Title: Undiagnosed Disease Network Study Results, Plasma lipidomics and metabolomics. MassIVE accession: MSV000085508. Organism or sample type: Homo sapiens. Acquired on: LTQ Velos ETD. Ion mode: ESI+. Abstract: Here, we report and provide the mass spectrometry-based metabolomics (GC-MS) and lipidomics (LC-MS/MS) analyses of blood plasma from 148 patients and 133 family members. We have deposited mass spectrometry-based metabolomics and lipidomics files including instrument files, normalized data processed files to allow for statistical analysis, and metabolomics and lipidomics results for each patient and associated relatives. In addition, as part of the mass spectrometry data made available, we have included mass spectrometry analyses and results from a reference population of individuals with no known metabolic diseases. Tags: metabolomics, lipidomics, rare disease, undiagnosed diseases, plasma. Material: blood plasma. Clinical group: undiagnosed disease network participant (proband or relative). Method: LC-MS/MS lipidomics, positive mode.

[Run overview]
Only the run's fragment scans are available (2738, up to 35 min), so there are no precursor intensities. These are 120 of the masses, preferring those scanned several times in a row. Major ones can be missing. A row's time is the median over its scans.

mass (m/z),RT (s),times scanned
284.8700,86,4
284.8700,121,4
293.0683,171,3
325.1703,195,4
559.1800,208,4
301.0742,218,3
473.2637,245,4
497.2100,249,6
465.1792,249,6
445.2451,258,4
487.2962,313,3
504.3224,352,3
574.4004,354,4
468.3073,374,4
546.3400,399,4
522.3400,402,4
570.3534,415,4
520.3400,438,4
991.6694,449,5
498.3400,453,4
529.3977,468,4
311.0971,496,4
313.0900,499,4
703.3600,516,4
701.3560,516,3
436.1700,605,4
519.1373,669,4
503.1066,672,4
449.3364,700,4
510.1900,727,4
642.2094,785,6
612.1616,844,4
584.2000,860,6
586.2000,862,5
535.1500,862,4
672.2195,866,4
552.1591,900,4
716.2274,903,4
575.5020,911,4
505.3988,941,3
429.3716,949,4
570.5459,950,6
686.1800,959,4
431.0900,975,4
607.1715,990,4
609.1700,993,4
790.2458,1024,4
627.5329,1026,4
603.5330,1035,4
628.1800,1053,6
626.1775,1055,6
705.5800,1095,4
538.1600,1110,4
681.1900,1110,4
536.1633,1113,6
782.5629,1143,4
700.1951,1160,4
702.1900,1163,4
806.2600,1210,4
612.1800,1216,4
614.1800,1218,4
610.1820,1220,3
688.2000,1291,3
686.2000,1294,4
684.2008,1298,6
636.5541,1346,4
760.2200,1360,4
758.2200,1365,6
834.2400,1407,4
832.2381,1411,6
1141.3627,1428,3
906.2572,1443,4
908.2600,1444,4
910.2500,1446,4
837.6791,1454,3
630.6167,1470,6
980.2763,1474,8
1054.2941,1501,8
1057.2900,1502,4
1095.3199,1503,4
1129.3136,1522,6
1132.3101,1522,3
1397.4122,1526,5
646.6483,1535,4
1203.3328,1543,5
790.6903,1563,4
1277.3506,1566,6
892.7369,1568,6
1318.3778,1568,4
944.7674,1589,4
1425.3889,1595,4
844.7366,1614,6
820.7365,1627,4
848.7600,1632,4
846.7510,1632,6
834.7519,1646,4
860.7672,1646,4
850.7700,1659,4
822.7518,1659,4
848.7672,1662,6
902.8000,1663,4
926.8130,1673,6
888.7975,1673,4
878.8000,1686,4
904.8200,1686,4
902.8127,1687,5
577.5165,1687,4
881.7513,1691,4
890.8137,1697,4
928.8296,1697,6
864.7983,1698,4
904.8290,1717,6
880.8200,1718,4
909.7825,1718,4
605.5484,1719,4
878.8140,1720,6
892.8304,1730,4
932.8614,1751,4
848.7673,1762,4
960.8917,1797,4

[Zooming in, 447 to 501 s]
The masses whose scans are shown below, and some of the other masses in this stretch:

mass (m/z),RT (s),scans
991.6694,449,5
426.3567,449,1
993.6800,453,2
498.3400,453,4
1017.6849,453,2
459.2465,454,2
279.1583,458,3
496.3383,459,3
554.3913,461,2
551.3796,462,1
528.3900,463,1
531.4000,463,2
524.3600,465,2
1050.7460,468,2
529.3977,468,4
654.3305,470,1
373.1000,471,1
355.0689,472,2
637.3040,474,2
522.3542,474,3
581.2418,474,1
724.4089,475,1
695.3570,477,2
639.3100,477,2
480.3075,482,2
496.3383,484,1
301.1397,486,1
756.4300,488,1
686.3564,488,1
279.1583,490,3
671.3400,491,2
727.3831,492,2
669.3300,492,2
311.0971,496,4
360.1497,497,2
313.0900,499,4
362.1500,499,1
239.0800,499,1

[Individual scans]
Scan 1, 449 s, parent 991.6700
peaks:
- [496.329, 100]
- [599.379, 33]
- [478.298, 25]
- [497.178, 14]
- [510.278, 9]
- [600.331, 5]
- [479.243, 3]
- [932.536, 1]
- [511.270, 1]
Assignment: Composition C48H101N2O14P2+; not identified further. This scan alone may not settle the call. Confidence 0.96.
Fragment ions: 496.329: C24H52NO5P2+

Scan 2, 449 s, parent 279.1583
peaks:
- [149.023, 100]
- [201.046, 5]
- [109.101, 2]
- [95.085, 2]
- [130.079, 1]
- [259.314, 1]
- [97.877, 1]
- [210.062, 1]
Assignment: C16H23O4+; most likely C16H22O4 as [M+H]+. No structure assigned. Confidence 0.97.
Fragment ions: 149.023: C8H5O3+

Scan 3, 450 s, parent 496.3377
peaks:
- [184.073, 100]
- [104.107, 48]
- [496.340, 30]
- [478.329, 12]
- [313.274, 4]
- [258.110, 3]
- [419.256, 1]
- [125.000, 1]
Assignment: Level 3: LPC 16:0 | C24H50NO7P | [M+H]+.
Fragment ions: 104.107: C5H14NO+ | 184.073: C5H15NO4P+ | 478.329: C24H49NO6P+ loss of H2O | 496.340: C24H51NO7P+ precursor

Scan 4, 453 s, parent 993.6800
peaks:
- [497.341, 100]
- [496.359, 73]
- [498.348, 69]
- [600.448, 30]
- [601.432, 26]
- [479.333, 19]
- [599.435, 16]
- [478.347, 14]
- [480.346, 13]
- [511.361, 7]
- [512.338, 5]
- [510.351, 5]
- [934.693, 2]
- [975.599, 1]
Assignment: Best ion formula, uncertain: C48H101N2O14P2+. What was isolated is the M+2 isotope of that ion. Confidence 0.52.

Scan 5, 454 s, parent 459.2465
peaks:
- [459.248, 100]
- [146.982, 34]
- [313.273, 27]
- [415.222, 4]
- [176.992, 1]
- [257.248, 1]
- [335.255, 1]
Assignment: [M+Na]+ of C21H41O7P; a weak lead is C=COP(=O)(O)OCC(O)COC(=O)CCCCCCCCCCCCCCC or something close to it. Confidence 0.51.
Ranked candidates for C21H41O7P [M+Na]+: C=COP(=O)(O)OCC(O)COC(=O)CCCCCCCCCCCCCCC, p=25% | CCCCCCCCCCCCCCCC(=O)OCC(O)COP1(=O)OCCO1 (in silico), p=10% | something else, p=65%
Fragment ions: 146.982: C2H5NaO4P+ | 313.273: C19H37O3+ | 415.222: C19H37NaO6P+ loss of C2H4O | 459.248: C21H41NaO7P+ precursor

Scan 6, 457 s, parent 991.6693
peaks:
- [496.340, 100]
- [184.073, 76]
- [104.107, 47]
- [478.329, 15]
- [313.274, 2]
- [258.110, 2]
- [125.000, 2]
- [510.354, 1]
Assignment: Composition C48H101N2O14P2+; not identified further. Confidence 0.99. Likely class: Glycerophospholipids.
Fragment ions: 104.107: C5H14NO+ | 184.073: C5H15NO4P+

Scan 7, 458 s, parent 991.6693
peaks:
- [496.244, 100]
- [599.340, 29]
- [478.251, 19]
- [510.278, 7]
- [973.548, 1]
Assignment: Composition C48H101N2O14P2+; not identified further. This scan alone may not settle the call. Confidence 0.97.

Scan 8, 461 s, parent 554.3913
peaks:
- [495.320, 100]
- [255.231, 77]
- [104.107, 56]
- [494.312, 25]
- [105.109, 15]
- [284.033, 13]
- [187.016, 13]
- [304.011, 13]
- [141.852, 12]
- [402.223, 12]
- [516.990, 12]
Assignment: Best ion formula, uncertain: C26H57N3O7P+. This scan alone may not settle the call. Confidence 0.71.
Fragment ions: 104.107: C5H14NO+ | 255.231: C16H31O2+ | 495.320: C23H48N2O7P+ loss of C3H9N

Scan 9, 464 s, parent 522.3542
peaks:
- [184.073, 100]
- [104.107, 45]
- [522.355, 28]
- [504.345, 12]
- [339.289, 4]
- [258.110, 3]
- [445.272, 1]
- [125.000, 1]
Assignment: lysophosphatidylcholine; LPC 18:1; C26H52NO7P; [M+H]+.
Fragment ions: 104.107: C5H14NO+ | 184.073: C5H15NO4P+ | 504.345: C26H51NO6P+ loss of H2O | 522.355: C26H53NO7P+ precursor

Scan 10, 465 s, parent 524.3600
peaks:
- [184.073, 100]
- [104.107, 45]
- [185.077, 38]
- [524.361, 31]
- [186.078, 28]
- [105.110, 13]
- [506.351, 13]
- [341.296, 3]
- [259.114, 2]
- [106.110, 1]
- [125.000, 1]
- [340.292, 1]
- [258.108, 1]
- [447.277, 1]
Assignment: Composition C26H53NO7P+; not identified further. What was isolated is the M+2 isotope of that ion. Confidence 0.97.

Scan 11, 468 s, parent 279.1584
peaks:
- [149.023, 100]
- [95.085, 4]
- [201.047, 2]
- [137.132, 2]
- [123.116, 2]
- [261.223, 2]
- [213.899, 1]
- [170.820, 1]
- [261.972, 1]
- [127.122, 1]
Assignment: C16H23O4+; most likely C16H22O4 as [M+H]+. No structure assigned. Confidence 0.96.
Fragment ions: 149.023: C8H5O3+

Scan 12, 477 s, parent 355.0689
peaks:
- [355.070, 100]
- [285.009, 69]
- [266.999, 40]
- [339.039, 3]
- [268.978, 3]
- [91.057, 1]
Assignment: Reads as siloxane background ion. Confidence 0.95.

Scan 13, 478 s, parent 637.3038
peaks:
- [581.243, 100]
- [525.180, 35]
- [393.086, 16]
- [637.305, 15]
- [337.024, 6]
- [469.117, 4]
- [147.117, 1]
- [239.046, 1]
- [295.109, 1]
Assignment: Best ion formula, uncertain: C33H51O8P2+. This ion alone may not settle the call. Confidence 0.73.
Fragment ions: 337.024: C11H15O8P2+ | 393.086: C15H23O8P2+ | 525.180: C25H35O8P2+ | 581.243: C29H43O8P2+ loss of C4H8 | 637.305: C33H51O8P2+ precursor

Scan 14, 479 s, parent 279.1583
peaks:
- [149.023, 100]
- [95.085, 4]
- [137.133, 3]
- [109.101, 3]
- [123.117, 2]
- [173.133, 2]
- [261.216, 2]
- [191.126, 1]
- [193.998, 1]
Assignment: [M+H]+ of C16H22O4; a weak lead is Dibutyl phthalate, CCCCOC(=O)c1ccccc1C(=O)OCCCC or something close to it. Confidence 0.52.
Fragment ions: 95.085: C7H11+ | 149.023: C8H5O3+

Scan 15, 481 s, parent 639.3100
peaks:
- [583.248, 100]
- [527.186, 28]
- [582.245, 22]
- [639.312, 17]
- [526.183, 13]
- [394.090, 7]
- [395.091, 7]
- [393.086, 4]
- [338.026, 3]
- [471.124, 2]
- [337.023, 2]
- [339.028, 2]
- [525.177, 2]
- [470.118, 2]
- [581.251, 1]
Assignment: Ranked ion formulas (unconfirmed): C31H47N2O12+ 0.15. Losses from the precursor: C4H8 to 583.248.

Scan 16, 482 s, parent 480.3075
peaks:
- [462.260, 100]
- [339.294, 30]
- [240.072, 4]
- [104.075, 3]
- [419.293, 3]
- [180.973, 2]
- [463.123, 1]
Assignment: Composition C23H47NO7P+; not identified further. This scan alone may not settle the call. Some main peaks are unassigned, so the spectrum may be mixed.

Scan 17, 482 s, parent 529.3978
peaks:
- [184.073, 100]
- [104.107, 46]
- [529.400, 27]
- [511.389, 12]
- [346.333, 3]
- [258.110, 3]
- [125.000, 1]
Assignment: Ranked ion formulas (unconfirmed): C32H53N2O4+ 0.79; C25H58N2O7P+ 0.19. The first would be C32H52N2O4 as [M+H]+. If C32H53N2O4+: peaks explained: 511.389 C32H51N2O3+, 104.107 C5H14NO+. Losses from the precursor: H2O to 511.389.

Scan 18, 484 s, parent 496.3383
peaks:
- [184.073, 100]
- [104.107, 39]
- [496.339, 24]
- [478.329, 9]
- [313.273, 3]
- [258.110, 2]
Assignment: [M+H]+ of LPC 16:0, C24H50NO7P (rule-based lipid annotation).
Fragment ions: 104.107: C5H14NO+ | 184.073: C5H15NO4P+ | 478.329: C24H49NO6P+ loss of H2O | 496.339: C24H51NO7P+ precursor

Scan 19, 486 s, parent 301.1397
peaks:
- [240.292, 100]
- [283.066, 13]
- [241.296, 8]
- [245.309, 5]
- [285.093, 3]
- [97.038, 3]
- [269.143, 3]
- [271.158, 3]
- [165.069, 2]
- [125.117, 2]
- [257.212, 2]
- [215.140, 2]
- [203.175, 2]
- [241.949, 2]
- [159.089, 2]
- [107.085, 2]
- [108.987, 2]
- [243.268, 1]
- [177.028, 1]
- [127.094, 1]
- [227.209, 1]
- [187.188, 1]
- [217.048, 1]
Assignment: Composition C16H22NaO4+; not identified further. This ion alone may not settle the call.

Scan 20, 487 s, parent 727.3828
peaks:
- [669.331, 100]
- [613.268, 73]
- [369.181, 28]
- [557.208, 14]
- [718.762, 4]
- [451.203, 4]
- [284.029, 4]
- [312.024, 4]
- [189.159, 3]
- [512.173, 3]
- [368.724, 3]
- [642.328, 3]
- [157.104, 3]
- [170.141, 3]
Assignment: Unassigned.

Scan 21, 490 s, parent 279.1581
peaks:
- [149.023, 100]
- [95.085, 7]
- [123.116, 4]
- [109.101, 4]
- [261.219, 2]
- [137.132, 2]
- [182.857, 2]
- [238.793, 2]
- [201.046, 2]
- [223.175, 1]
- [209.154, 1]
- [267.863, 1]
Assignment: [M+H]+ of C16H22O4; a weak lead is Dibutyl phthalate, CCCCOC(=O)c1ccccc1C(=O)OCCCC or something close to it. Confidence 0.52.
Fragment ions: 95.085: C7H11+ | 123.116: C9H15+ | 149.023: C8H5O3+

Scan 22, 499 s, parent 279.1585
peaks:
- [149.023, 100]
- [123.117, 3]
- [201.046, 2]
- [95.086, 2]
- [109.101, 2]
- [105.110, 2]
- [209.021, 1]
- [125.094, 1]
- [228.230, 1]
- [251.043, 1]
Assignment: [M+H]+ of C16H22O4; a weak lead is Dibutyl phthalate, CCCCOC(=O)c1ccccc1C(=O)OCCCC or something close to it. Confidence 0.52. Likely class: Benzene and substituted derivatives.
Fragment ions: 149.023: C8H5O3+

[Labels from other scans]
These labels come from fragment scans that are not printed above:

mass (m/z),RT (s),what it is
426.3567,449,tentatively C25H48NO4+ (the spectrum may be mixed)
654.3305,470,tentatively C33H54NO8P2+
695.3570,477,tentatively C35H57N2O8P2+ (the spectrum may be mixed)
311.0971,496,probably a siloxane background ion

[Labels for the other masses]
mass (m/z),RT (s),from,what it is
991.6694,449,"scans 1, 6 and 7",probably C48H101N2O14P2+
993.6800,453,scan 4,perhaps an isotope peak of C48H101N2O14P2+
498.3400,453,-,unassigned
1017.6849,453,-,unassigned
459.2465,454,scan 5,"tentatively C=COP(=O)(O)OCC(O)COC(=O)CCCCCCCCCCCCCCC or an isomer, C21H41O7P [M+Na]+"
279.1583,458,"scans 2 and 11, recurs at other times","probably C16H22O4 [M+H]+ (perhaps background, or a peak's tail)"
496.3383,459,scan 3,"LPC 16:0, C24H50NO7P [M+H]+"
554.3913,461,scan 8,tentatively C26H57N3O7P+
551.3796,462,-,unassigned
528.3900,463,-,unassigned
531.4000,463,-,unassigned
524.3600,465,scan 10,perhaps an isotope peak of C26H53NO7P+
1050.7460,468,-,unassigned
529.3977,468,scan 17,unassigned
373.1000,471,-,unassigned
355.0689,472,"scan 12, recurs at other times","probably a siloxane background ion (perhaps background, or a peak's tail)"
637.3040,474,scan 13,tentatively C33H51O8P2+
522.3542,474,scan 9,"LPC 18:1, C26H52NO7P [M+H]+"
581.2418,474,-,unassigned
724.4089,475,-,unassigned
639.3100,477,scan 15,unassigned
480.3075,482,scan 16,probably C23H47NO7P+ (the spectrum may be mixed)
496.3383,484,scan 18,"LPC 16:0, C24H50NO7P [M+H]+"
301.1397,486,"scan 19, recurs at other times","probably C16H22NaO4+ (perhaps background, or a peak's tail)"
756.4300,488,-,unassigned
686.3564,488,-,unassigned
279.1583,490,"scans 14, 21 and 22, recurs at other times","tentatively Dibutyl phthalate or an isomer, C16H22O4 [M+H]+, usually a lab contaminant (perhaps background, or a peak's tail)"
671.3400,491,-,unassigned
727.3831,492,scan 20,unassigned
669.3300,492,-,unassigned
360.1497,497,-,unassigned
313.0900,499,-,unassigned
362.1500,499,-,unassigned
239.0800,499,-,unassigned